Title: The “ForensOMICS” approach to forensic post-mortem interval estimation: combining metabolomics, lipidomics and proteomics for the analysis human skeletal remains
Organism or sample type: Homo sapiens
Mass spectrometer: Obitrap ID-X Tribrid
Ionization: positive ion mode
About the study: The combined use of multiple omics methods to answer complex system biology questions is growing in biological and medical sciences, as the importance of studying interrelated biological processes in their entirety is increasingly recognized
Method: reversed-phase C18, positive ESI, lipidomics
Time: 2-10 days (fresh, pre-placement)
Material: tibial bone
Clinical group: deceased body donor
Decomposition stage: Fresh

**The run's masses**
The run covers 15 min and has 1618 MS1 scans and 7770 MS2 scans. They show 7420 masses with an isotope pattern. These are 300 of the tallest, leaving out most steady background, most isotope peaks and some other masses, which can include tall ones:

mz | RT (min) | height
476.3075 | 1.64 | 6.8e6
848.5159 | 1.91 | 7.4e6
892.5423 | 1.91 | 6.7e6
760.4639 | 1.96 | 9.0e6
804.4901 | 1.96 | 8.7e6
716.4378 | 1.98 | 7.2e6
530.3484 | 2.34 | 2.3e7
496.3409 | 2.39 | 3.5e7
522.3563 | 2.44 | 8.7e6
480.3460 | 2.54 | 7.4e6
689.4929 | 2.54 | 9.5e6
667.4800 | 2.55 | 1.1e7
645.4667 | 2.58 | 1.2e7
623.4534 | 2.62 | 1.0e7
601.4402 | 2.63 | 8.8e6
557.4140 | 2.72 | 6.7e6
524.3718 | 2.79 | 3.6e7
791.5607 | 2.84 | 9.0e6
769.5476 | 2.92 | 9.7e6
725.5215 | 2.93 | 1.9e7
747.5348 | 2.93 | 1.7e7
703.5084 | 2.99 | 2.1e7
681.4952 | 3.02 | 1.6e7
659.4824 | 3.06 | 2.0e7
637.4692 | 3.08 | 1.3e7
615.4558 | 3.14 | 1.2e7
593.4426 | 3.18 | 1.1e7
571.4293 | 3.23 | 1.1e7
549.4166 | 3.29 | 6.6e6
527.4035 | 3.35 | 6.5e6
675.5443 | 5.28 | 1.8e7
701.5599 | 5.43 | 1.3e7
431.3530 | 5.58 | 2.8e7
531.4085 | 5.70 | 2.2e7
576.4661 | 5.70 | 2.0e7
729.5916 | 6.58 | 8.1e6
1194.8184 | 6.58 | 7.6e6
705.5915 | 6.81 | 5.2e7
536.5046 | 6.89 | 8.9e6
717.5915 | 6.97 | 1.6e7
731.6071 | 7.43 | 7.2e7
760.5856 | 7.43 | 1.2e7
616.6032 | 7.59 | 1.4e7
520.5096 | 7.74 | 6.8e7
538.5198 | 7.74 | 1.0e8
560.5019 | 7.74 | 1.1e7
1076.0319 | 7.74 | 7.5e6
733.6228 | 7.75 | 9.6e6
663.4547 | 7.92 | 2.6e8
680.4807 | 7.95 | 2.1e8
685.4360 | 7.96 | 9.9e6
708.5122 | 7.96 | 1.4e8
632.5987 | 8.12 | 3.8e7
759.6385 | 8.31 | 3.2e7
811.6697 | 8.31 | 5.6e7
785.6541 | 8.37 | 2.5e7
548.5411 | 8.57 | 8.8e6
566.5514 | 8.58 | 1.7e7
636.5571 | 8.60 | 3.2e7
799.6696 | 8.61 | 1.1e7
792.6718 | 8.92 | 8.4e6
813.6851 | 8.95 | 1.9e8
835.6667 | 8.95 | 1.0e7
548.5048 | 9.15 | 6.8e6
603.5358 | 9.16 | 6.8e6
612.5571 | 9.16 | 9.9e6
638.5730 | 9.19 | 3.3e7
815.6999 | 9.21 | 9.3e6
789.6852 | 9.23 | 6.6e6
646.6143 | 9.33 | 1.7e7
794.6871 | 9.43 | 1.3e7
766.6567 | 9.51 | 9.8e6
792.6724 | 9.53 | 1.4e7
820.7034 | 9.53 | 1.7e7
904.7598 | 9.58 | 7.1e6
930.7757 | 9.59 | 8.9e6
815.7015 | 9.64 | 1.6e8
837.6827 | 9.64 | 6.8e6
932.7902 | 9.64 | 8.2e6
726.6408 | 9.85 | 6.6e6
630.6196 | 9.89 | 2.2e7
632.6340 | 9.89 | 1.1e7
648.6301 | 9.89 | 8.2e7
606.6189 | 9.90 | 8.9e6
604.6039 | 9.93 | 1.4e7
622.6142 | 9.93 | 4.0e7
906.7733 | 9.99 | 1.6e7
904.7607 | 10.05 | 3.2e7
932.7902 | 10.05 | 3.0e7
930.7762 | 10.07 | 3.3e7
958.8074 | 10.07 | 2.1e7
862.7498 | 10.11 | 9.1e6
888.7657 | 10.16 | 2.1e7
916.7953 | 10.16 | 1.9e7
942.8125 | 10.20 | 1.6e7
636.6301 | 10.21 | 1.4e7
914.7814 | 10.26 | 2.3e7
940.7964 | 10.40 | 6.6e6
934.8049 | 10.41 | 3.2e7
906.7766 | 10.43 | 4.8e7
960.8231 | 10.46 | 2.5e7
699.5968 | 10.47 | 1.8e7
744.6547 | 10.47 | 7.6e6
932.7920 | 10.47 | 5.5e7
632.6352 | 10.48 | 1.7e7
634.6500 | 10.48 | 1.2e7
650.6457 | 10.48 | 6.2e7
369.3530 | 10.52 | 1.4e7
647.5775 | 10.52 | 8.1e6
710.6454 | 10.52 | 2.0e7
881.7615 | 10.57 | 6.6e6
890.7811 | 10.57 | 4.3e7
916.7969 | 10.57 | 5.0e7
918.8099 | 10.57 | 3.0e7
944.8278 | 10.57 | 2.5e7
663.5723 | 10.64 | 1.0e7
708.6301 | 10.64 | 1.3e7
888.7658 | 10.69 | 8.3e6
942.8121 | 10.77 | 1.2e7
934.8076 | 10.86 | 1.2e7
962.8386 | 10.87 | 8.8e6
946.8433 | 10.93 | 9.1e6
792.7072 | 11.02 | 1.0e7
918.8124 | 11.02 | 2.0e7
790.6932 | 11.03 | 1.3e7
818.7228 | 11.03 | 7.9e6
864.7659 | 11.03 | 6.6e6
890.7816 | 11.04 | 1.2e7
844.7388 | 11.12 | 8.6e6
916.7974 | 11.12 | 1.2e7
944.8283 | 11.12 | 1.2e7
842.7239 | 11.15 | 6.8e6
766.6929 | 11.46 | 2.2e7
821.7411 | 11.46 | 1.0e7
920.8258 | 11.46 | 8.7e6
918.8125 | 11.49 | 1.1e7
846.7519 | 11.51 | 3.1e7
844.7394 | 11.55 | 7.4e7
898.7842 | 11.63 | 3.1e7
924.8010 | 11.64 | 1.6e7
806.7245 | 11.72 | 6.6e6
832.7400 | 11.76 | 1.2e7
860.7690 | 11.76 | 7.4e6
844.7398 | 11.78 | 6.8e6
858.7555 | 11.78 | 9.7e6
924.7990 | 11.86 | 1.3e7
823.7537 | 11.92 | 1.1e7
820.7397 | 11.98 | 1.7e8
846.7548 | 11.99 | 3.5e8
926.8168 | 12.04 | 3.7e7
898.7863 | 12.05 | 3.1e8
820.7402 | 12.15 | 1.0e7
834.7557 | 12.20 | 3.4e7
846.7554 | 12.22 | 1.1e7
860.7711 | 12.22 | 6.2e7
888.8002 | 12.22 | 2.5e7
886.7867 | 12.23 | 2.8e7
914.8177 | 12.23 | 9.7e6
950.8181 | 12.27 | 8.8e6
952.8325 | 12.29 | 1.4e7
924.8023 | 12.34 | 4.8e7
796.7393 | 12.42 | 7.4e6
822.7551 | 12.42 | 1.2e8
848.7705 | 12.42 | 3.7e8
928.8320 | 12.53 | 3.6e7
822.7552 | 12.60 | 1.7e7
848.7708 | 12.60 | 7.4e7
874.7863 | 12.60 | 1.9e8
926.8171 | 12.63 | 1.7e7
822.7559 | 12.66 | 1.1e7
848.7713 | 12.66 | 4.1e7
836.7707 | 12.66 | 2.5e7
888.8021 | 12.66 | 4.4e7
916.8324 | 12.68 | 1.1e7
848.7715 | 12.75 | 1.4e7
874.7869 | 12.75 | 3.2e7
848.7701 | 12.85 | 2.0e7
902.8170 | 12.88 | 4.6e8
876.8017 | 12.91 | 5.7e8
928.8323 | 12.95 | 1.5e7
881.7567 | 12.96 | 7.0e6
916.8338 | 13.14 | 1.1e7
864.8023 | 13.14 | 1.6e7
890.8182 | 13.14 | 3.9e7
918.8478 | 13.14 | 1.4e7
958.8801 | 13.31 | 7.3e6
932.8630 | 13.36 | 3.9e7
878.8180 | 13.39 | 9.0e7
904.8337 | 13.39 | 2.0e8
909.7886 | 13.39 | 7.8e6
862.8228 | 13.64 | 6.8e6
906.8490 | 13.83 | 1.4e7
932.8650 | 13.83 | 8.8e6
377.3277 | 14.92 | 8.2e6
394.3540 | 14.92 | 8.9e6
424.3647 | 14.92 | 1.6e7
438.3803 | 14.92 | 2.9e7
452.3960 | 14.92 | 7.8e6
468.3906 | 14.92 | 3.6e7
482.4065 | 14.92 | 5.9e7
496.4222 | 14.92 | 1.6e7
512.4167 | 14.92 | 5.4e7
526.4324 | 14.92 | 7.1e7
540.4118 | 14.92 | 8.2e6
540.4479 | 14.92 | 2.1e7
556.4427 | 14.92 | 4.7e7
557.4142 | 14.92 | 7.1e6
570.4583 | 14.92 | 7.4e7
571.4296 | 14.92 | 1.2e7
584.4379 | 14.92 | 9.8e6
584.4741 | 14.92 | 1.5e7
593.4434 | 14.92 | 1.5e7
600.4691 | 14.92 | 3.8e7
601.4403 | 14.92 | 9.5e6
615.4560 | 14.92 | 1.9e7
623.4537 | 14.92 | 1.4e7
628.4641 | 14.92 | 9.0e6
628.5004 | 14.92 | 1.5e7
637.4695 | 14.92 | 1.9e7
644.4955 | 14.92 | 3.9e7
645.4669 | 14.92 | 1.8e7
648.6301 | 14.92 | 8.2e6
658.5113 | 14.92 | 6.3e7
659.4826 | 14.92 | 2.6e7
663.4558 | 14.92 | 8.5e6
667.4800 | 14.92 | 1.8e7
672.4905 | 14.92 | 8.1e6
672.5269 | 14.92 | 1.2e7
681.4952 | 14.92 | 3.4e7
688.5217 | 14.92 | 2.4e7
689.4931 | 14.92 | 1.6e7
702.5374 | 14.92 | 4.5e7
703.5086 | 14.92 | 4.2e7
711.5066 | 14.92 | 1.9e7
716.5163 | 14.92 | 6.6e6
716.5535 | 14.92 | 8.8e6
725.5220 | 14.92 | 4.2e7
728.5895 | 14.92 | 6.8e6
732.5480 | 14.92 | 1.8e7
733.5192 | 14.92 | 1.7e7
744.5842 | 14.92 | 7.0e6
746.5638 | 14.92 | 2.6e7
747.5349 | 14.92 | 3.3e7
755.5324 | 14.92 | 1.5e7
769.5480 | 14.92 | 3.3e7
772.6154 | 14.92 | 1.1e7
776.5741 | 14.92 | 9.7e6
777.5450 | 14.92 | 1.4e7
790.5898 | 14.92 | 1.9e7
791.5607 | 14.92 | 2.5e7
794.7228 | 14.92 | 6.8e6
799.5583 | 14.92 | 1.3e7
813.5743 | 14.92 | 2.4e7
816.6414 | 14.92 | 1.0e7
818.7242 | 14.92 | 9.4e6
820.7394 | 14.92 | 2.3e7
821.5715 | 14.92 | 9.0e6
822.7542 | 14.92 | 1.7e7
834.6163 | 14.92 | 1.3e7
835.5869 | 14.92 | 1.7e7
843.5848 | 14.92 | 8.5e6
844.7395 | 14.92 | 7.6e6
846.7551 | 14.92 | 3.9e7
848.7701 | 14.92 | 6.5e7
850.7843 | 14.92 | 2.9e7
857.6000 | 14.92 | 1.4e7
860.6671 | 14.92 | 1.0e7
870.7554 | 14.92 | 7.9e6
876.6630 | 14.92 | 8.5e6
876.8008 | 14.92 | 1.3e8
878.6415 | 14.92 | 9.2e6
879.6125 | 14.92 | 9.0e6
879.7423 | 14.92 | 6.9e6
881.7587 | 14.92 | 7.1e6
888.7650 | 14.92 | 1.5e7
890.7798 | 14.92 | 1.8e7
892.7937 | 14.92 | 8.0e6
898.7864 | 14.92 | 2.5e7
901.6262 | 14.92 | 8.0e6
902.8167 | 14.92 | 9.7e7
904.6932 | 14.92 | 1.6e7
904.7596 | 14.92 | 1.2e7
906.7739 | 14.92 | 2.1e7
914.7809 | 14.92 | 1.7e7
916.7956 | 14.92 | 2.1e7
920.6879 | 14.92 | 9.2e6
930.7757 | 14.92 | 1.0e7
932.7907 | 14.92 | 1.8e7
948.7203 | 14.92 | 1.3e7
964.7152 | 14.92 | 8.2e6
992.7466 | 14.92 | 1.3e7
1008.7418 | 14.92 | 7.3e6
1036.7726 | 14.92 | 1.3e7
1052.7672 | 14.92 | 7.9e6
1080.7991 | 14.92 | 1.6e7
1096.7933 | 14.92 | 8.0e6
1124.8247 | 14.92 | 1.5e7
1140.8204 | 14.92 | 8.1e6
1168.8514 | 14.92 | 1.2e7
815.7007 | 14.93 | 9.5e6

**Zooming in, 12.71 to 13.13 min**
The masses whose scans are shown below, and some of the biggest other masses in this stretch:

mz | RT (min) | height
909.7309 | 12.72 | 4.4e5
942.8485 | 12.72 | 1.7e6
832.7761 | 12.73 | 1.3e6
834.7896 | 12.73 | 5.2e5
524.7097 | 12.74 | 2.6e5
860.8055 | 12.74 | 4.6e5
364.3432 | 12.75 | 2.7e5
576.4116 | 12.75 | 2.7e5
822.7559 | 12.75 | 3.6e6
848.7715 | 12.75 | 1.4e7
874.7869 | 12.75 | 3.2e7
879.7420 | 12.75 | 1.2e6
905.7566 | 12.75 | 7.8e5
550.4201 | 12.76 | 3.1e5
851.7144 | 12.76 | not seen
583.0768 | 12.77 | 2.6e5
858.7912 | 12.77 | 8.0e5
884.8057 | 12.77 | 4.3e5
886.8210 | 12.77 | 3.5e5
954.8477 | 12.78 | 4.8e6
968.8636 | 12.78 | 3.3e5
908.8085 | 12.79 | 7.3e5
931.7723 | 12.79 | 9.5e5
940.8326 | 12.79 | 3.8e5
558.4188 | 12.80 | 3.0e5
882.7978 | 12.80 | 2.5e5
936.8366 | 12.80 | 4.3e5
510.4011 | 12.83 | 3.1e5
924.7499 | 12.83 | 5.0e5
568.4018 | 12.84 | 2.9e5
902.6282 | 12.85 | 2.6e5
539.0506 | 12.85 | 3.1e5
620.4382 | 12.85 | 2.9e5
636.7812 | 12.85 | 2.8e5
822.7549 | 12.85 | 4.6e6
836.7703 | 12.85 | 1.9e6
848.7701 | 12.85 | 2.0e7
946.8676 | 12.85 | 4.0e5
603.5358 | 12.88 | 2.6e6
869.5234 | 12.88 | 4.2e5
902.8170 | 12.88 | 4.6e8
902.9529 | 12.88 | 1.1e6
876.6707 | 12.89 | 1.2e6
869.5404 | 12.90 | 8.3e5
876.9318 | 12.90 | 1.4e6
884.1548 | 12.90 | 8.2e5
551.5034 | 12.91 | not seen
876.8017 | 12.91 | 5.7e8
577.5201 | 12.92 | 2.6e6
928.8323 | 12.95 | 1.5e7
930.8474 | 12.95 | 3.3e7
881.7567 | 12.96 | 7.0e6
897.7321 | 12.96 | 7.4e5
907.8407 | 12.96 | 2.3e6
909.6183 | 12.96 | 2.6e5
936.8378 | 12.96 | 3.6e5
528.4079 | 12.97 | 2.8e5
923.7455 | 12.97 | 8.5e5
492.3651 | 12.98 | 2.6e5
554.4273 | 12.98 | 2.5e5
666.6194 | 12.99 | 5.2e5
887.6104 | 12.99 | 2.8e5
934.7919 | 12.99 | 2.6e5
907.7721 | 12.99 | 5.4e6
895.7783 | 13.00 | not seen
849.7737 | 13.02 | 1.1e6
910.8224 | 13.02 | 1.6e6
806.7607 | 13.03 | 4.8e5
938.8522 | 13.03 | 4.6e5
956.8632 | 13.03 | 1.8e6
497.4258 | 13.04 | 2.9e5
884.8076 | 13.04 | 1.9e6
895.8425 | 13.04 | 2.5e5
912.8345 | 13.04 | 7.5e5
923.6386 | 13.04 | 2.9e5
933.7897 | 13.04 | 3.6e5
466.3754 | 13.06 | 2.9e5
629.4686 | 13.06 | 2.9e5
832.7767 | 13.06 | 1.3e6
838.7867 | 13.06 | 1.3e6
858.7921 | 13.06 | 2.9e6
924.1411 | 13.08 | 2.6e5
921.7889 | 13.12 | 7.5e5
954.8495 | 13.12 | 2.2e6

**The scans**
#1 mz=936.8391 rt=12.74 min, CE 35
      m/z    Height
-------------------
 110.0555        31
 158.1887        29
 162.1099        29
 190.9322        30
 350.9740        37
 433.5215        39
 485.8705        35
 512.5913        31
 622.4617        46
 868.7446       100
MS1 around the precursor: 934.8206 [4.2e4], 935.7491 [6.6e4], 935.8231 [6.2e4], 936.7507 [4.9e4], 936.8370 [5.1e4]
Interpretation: Best ion formula, uncertain: C61H110NO5+. This ion alone may not settle the call. Much of the strong signal is not assigned to this ion.

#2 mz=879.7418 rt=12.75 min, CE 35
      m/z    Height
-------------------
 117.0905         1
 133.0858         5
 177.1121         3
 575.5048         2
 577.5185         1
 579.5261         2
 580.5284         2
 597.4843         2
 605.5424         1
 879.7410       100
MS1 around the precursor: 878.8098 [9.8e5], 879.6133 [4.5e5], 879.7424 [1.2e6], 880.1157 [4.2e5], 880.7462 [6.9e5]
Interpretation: Ion C55H100NaO6+, likely [M+Na]+ of C55H100O6; structure open. This scan alone may not settle the call.
Assigned peaks:
  117.0905: C6H13O2+
  575.5048: C37H67O4+
  597.4843: C37H66NaO4+
  879.7410: C55H100NaO6+ precursor

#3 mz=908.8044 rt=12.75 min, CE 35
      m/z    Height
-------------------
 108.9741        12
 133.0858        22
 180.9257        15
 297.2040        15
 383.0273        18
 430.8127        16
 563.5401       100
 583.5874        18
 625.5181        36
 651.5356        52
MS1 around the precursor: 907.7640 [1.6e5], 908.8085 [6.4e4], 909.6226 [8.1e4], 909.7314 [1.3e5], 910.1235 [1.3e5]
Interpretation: Best ion formula, uncertain: C59H106NO5+.
Assigned peaks:
  563.5401: C37H71O3+
  625.5181: C41H69O4+
  651.5356: C43H71O4+

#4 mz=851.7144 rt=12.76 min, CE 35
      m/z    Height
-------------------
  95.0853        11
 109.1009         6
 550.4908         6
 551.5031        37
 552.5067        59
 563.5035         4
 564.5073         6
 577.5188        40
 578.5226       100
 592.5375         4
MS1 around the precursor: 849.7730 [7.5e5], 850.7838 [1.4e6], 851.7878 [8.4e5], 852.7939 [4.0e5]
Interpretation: Best ion formula, uncertain: C53H96NaO6+.
Assigned peaks:
  95.0853: C7H11+
  109.1009: C8H13+
  563.5035: C36H67O4+

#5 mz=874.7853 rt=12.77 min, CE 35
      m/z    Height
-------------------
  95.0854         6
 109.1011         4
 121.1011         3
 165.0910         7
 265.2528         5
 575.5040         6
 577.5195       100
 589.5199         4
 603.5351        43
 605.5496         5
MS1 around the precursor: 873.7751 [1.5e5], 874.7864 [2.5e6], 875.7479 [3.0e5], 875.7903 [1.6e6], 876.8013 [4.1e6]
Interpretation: Appears at about the same time as scan 2, and together they fit one molecule, C55H100O6, as [M+Na]+ there and [M+NH4]+ here. triacylglycerol; TG 52:3; C55H100O6; [M+NH4]+.
Assigned peaks:
  95.0854: C7H11+
  109.1011: C8H13+
  165.0910: C10H13O2+
  265.2528: C18H33O+
  575.5040: C37H67O4+
  577.5195: C37H69O4+
  603.5351: C39H71O4+
  605.5496: C39H73O4+

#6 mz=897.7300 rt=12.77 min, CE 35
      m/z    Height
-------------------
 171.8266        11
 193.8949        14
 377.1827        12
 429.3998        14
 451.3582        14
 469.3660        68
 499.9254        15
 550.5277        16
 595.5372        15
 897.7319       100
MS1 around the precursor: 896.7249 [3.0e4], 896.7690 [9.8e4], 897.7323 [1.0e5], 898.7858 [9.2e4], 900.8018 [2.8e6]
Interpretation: Best ion formula, uncertain: C55H102KO6+. This ion alone may not settle the call.

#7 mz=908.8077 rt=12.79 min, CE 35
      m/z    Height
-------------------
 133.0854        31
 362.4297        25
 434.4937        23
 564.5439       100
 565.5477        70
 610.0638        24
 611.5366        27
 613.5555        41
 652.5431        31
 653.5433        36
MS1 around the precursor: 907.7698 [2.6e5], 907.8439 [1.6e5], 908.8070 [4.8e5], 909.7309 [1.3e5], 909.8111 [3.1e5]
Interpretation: Best ion formula, uncertain: C59H106NO5+. This scan alone may not settle the call.

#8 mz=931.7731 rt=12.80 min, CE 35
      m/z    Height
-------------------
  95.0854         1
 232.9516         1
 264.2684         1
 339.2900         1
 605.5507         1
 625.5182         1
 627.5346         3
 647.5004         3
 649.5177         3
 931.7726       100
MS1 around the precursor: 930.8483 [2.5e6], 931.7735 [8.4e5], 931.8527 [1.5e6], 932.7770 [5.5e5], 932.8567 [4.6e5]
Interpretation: Ion C59H104NaO6+, likely [M+Na]+ of C59H104O6; structure open.
Assigned peaks:
  95.0854: C7H11+
  339.2900: C21H39O3+
  605.5507: C39H73O4+
  647.5004: C41H68NaO4+
  931.7726: C59H104NaO6+ precursor

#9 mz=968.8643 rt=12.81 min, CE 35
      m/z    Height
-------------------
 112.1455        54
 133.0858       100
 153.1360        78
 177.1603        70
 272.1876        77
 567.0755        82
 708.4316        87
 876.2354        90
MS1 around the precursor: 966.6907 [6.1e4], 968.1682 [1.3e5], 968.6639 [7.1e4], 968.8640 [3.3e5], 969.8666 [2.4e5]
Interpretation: Best ion formula, uncertain: C62H114NO6+.

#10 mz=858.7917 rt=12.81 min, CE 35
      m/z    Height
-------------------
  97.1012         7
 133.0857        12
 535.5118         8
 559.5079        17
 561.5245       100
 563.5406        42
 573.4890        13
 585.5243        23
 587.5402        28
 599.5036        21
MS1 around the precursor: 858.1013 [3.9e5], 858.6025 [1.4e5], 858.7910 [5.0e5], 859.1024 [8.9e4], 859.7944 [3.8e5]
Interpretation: Best ion formula, uncertain: C55H104NO5+.
Assigned peaks:
  97.1012: C7H13+
  559.5079: C37H67O3+
  561.5245: C37H69O3+
  563.5406: C37H71O3+
  573.4890: C37H65O4+
  585.5243: C39H69O3+
  587.5402: C39H71O3+

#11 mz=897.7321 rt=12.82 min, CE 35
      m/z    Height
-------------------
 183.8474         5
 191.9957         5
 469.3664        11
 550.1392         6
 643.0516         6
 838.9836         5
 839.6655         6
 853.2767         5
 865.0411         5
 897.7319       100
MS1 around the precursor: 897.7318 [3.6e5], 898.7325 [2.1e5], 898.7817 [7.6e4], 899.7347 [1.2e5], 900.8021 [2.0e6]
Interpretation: Ion formula C55H102KO6+; adduct and structure open. This ion alone may not settle the call.

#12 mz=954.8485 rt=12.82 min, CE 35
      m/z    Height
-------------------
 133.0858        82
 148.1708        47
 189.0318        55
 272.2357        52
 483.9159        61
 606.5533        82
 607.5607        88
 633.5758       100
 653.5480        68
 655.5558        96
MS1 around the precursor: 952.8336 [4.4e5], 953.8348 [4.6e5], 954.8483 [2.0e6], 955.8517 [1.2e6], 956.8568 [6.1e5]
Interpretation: Ion formula C61H112NO6+; adduct and structure open.

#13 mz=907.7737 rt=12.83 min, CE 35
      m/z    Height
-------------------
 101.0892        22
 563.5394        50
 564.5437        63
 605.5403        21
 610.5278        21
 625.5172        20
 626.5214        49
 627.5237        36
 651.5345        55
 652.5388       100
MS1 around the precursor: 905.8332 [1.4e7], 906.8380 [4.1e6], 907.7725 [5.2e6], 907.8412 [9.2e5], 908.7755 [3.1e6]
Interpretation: Best ion formula, uncertain: C57H104NaO6+.
Assigned peaks:
  610.5278: C39H71NaO3+•
  651.5345: C41H72NaO4+
  652.5388: C41H73NaO4+•

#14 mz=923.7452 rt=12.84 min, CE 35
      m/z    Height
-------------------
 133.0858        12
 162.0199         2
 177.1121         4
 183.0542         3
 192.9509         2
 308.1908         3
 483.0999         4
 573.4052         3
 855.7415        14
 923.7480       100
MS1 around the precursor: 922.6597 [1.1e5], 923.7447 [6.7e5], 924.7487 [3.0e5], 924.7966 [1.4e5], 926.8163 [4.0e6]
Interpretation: Best ion formula, uncertain: C57H104KO6+.
Assigned peaks:
  308.1908: C20H29K+•
  855.7415: C55H99O6+ (loss of C2H5K)
  923.7480: C57H104KO6+ precursor

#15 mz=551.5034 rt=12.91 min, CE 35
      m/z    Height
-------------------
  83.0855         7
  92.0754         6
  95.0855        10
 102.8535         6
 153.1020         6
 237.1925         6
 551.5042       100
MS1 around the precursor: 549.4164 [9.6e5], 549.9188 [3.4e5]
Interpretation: Best ion formula, uncertain: C35H67O4+.

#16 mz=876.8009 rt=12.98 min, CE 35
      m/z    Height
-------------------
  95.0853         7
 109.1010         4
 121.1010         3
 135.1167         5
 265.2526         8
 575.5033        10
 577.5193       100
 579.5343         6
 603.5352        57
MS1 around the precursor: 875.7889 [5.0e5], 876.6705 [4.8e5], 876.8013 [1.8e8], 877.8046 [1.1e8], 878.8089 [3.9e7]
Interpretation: This mass peaks at the same time as that of scan 6, and together they fit one molecule, C55H102O6, as [M+K]+ there and [M+NH4]+ here. Lipid: TG 52:2 (C55H102O6, [M+NH4]+).
Assigned peaks:
  95.0853: C7H11+
  109.1010: C8H13+
  135.1167: C10H15+
  265.2526: C18H33O+
  575.5033: C37H67O4+
  577.5193: C37H69O4+
  579.5343: C37H71O4+
  603.5352: C39H71O4+

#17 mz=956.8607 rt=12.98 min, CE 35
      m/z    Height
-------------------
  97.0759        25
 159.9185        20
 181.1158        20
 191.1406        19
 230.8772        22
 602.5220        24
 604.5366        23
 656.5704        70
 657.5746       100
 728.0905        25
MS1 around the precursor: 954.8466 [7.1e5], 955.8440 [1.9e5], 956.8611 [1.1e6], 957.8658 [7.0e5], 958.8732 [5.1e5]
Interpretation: Ion formula C61H114NO6+; adduct and structure open. This scan alone may not settle the call.

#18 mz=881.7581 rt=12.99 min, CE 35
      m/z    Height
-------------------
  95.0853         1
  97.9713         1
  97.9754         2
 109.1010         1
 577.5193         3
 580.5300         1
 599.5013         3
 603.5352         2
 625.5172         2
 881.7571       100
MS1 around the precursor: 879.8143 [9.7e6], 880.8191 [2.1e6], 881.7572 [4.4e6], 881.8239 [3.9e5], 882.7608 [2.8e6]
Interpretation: This mass peaks at the same time as that of scan 6, and the two masses fit one molecule, C55H102O6, as [M+K]+ there and [M+Na]+ here. The ion is then C55H102NaO6+.
Assigned peaks:
  95.0853: C7H11+
  109.1010: C8H13+
  577.5193: C37H69O4+
  603.5352: C39H71O4+
  625.5172: C39H70NaO4+
  881.7571: C55H102NaO6+ precursor

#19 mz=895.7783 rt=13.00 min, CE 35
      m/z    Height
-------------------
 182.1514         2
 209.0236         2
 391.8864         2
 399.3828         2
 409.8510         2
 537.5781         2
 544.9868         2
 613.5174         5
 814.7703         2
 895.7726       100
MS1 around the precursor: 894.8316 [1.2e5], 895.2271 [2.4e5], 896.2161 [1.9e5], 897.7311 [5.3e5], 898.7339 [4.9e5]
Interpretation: Best ion formula, uncertain: C58H103O6+. This scan alone may not settle the call.

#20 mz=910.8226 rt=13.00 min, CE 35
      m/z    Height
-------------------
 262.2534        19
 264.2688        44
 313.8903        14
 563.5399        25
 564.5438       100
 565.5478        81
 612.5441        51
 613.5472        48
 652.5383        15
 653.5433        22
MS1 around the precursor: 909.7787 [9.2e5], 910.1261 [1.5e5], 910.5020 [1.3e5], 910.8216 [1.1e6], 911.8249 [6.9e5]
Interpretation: Ion formula C59H108NO5+; adduct and structure open. This scan alone may not settle the call.

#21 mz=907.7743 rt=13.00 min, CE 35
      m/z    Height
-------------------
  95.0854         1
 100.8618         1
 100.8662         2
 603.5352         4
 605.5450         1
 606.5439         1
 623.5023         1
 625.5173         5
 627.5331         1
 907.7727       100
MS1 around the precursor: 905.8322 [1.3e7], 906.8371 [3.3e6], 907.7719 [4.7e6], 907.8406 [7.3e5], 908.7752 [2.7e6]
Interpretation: Best ion formula, uncertain: C57H104NaO6+.
Assigned peaks:
  95.0854: C7H11+
  603.5352: C39H71O4+
  623.5023: C39H68NaO4+
  907.7727: C57H104NaO6+ precursor

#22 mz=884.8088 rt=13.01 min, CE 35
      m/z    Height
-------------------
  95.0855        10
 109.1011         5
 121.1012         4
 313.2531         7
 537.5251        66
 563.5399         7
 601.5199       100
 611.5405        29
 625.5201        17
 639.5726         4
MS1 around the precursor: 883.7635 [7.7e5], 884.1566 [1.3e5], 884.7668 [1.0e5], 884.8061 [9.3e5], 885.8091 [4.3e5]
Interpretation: Ion C57H106NO5+, likely [M+NH4]+ of C57H102O5; structure open.
Assigned peaks:
  95.0855: C7H11+
  109.1011: C8H13+
  121.1012: C9H13+
  313.2531: C22H33O+
  537.5251: C35H69O3+
  563.5399: C37H71O3+
  601.5199: C39H69O4+
  611.5405: C41H71O3+
  639.5726: C43H75O3+

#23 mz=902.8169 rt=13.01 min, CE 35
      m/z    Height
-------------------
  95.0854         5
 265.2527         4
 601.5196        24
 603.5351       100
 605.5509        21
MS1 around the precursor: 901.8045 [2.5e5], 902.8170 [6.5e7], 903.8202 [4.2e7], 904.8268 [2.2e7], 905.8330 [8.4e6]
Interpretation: Lipid: TG 54:3 (C57H104O6, [M+NH4]+).
Assigned peaks:
  95.0854: C7H11+
  265.2527: C18H33O+
  601.5196: C39H69O4+
  603.5351: C39H71O4+
  605.5509: C39H73O4+

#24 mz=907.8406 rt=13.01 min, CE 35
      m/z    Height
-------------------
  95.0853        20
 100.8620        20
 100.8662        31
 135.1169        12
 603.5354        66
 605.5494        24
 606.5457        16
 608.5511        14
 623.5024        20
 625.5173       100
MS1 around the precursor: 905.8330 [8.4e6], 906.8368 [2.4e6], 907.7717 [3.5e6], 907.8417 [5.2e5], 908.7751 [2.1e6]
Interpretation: Best ion formula, uncertain: C56H111N2O6+. This ion alone may not settle the call. The spectrum may be mixed.

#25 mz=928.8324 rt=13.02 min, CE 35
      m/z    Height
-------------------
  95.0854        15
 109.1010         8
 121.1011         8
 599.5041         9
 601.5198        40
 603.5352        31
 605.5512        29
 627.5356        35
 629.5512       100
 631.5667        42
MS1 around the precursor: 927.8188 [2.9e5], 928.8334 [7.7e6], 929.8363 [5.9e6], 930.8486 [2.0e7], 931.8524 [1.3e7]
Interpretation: triacylglycerol; TG 56:4; C59H106O6; [M+NH4]+.
Assigned peaks:
  95.0854: C7H11+
  109.1010: C8H13+
  121.1011: C9H13+
  599.5041: C39H67O4+
  601.5198: C39H69O4+
  603.5352: C39H71O4+
  605.5512: C39H73O4+
  627.5356: C41H71O4+
  629.5512: C41H73O4+
  631.5667: C41H75O4+

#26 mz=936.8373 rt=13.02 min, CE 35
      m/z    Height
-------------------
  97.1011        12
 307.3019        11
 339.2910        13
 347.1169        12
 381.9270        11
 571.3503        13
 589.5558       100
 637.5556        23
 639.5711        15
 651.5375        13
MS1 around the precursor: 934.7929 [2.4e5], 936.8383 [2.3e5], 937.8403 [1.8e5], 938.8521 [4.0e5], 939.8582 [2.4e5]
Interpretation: Ion C61H110NO5+, likely [M+NH4]+ of C61H106O5; structure open.
Assigned peaks:
  97.1011: C7H13+
  339.2910: C24H37N+•
  589.5558: C39H73O3+
  637.5556: C43H73O3+
  639.5711: C43H75O3+

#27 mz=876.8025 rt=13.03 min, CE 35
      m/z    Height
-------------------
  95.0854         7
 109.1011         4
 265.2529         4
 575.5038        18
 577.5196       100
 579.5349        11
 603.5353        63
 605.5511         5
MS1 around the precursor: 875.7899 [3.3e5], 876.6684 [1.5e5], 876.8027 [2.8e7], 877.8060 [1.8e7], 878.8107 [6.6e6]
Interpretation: Appears at about the same time as scan 18, and together they fit one molecule, C55H102O6, as [M+Na]+ there and [M+NH4]+ here. [M+NH4]+ of TG 52:2, C55H102O6 (rule-based lipid annotation).
Assigned peaks:
  95.0854: C7H11+
  109.1011: C8H13+
  265.2529: C18H33O+
  575.5038: C37H67O4+
  577.5196: C37H69O4+
  579.5349: C37H71O4+
  603.5353: C39H71O4+
  605.5511: C39H73O4+

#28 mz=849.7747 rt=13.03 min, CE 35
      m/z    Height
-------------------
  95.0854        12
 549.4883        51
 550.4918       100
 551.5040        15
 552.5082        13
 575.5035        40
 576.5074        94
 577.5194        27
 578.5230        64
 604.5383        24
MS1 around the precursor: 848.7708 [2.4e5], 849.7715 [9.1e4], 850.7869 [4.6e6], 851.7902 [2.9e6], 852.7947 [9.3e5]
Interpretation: Best ion formula, uncertain: C53H102NO6+. The selected precursor is its M+1 isotope peak.

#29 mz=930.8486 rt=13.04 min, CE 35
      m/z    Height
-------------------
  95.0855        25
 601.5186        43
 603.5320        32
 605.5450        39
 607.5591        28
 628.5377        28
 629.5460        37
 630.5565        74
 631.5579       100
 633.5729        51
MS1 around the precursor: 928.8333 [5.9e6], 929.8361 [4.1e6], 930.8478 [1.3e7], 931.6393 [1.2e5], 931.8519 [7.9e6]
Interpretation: Ion formula C59H112NO6+; adduct and structure open.

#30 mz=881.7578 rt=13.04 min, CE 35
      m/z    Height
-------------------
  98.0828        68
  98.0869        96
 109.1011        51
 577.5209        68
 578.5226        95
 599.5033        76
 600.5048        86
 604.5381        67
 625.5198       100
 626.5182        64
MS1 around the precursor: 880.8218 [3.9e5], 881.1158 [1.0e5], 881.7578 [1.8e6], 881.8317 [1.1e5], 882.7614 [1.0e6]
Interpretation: This mass peaks at the same time as that of scan 6, and together they fit one molecule, C55H102O6, as [M+K]+ there and [M+Na]+ here. That would make the ion C55H102NaO6+.

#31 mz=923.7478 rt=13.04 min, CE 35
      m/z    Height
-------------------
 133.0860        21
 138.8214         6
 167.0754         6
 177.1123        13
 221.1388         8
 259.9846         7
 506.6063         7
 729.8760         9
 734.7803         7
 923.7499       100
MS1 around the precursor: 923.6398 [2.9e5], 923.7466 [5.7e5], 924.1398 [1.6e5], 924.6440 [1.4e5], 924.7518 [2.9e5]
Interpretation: Ion formula C57H104KO6+; adduct and structure open. This ion alone may not settle the call.

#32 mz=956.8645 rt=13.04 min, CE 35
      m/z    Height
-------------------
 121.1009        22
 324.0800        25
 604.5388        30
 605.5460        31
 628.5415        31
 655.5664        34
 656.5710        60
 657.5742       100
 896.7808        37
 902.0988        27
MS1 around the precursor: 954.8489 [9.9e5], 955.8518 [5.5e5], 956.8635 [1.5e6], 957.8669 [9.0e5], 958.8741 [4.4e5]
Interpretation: Ion formula C61H114NO6+; adduct and structure open.

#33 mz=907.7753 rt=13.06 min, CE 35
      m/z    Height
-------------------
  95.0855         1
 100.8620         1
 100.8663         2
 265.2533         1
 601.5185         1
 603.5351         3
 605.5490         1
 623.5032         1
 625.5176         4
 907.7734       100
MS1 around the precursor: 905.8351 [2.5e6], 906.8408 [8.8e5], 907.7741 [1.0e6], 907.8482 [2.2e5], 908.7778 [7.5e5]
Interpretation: Best ion formula, uncertain: C57H104NaO6+.
Assigned peaks:
  95.0855: C7H11+
  265.2533: C18H33O+
  603.5351: C39H71O4+
  623.5032: C39H68NaO4+
  907.7734: C57H104NaO6+ precursor

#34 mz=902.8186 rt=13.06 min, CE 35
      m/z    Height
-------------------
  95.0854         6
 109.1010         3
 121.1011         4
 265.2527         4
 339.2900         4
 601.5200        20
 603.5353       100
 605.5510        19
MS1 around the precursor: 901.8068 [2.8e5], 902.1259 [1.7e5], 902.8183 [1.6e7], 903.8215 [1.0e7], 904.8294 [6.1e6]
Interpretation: triacylglycerol; TG 54:3; C57H104O6; [M+NH4]+.
Assigned peaks:
  95.0854: C7H11+
  265.2527: C18H33O+
  339.2900: C21H39O3+
  601.5200: C39H69O4+
  603.5353: C39H71O4+
  605.5510: C39H73O4+

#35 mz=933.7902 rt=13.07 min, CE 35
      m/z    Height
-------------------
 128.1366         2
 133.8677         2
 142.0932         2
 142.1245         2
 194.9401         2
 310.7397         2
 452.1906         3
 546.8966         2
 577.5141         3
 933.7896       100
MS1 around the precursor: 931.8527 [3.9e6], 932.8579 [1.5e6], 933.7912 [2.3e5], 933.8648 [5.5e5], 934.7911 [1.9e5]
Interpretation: Best ion formula, uncertain: C61H105O6+. This scan alone may not settle the call. The spectrum may be mixed.

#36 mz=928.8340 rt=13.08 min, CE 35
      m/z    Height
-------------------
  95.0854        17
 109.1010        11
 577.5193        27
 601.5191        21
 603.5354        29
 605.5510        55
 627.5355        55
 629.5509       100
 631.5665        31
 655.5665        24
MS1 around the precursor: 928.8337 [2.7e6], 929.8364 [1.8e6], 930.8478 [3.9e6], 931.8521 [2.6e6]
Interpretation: triacylglycerol; TG 56:4; C59H106O6; [M+NH4]+.
Assigned peaks:
  95.0854: C7H11+
  109.1010: C8H13+
  577.5193: C37H69O4+
  601.5191: C39H69O4+
  603.5354: C39H71O4+
  605.5510: C39H73O4+
  627.5355: C41H71O4+
  629.5509: C41H73O4+
  631.5665: C41H75O4+
  655.5665: C43H75O4+

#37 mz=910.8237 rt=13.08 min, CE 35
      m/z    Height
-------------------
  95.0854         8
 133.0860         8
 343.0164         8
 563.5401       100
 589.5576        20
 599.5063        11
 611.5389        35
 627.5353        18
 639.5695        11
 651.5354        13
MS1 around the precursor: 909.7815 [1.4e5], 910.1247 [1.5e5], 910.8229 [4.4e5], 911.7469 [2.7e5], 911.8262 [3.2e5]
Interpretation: Ion formula C59H108NO5+; adduct and structure open. Class: Glycerolipids.
Assigned peaks:
  95.0854: C7H11+
  563.5401: C37H71O3+
  611.5389: C41H71O3+
  627.5353: C41H71O4+
  639.5695: C43H75O3+

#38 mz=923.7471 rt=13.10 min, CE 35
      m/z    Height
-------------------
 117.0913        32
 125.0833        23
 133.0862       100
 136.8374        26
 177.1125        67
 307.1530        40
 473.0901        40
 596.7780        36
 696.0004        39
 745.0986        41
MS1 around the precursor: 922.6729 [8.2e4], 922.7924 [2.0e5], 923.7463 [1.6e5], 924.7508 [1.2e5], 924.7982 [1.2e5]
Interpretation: Best ion formula, uncertain: C57H104KO6+.
Assigned peaks:
  117.0913: C6H13O2+
  307.1530: C17H23O5+

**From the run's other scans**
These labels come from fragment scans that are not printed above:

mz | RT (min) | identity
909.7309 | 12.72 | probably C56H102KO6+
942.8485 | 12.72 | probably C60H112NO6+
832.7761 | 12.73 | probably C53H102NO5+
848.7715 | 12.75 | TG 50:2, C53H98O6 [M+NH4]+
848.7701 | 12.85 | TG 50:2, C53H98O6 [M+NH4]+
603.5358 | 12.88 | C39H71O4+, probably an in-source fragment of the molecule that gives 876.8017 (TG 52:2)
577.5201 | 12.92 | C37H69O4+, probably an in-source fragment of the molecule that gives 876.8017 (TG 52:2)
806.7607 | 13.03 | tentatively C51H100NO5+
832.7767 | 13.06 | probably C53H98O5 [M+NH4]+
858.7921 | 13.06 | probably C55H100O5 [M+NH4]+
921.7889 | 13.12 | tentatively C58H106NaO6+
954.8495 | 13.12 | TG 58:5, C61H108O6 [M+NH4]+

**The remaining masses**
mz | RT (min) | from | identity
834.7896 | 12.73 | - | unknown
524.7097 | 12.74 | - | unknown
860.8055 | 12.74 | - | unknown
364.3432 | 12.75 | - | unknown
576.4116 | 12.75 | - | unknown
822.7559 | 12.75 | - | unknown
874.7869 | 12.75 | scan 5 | TG 52:3, C55H100O6 [M+NH4]+
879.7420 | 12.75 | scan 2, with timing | probably [M+Na]+ of the molecule that gives 874.7869 (TG 52:3)
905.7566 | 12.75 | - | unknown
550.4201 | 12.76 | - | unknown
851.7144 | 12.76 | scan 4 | tentatively C53H96NaO6+ (not in the survey scan, so doubtful)
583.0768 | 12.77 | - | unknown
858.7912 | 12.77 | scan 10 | tentatively C55H104NO5+
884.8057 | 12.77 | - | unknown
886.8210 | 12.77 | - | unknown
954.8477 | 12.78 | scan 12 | probably C61H112NO6+
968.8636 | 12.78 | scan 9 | tentatively C62H114NO6+
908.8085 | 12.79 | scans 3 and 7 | tentatively C59H106NO5+
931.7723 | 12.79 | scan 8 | probably C59H104O6 [M+Na]+
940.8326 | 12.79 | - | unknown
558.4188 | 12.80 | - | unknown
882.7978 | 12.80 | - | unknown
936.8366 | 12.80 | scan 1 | tentatively C61H110NO5+ (the spectrum may be mixed)
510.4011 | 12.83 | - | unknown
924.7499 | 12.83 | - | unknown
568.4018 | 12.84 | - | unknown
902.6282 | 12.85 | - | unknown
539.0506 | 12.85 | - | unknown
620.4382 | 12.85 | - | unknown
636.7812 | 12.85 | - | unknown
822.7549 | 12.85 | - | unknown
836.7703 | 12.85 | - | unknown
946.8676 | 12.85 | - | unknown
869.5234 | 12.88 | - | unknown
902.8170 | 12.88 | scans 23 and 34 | TG 54:3, C57H104O6 [M+NH4]+
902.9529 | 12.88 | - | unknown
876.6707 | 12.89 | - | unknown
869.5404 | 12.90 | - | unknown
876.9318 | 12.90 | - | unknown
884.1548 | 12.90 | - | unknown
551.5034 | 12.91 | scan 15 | tentatively C35H67O4+ (not in the survey scan, so doubtful)
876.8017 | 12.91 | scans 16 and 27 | TG 52:2, C55H102O6 [M+NH4]+
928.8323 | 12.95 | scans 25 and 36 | TG 56:4, C59H106O6 [M+NH4]+
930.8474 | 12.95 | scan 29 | probably C59H112NO6+
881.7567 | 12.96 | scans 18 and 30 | probably C55H102O6 [M+Na]+
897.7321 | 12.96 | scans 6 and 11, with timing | probably [M+K]+ of the molecule that gives 881.7567 (C55H102O6)
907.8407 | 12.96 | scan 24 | tentatively C56H111N2O6+ (the spectrum may be mixed)
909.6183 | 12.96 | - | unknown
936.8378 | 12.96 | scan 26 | probably C61H106O5 [M+NH4]+
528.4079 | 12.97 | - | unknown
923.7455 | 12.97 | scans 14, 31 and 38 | tentatively C57H104KO6+
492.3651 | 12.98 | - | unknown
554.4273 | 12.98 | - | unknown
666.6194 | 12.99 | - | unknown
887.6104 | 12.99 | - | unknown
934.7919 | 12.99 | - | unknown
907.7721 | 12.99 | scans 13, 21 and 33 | tentatively C57H104NaO6+
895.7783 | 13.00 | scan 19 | tentatively C58H103O6+ (not in the survey scan, so doubtful)
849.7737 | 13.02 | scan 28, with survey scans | probably an isotope peak of 848.7711
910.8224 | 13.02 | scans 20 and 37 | probably C59H108NO5+
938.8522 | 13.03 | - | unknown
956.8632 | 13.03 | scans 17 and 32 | probably C61H114NO6+
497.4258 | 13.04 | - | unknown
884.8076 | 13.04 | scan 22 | probably C57H102O5 [M+NH4]+
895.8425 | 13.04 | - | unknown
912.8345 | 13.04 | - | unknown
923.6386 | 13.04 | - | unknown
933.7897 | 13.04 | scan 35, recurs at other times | tentatively C61H105O6+ (the spectrum may be mixed) (perhaps background, or a peak's tail)
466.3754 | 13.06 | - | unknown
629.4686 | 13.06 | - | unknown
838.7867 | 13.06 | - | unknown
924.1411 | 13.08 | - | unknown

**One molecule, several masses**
- At 12.75 min, 2 masses probably come from one molecule, TG 52:3 (C55H100O6): 874.7869 [M+NH4]+ and 879.7420 [M+Na]+.
- At 12.91 min, 3 masses probably come from one molecule, TG 52:2 (C55H102O6): 876.8017 [M+NH4]+, 577.5201 fragment and 603.5358 fragment.
- At 12.96 min, 2 masses probably come from one molecule, C55H102O6: 881.7567 [M+Na]+ and 897.7321 [M+K]+.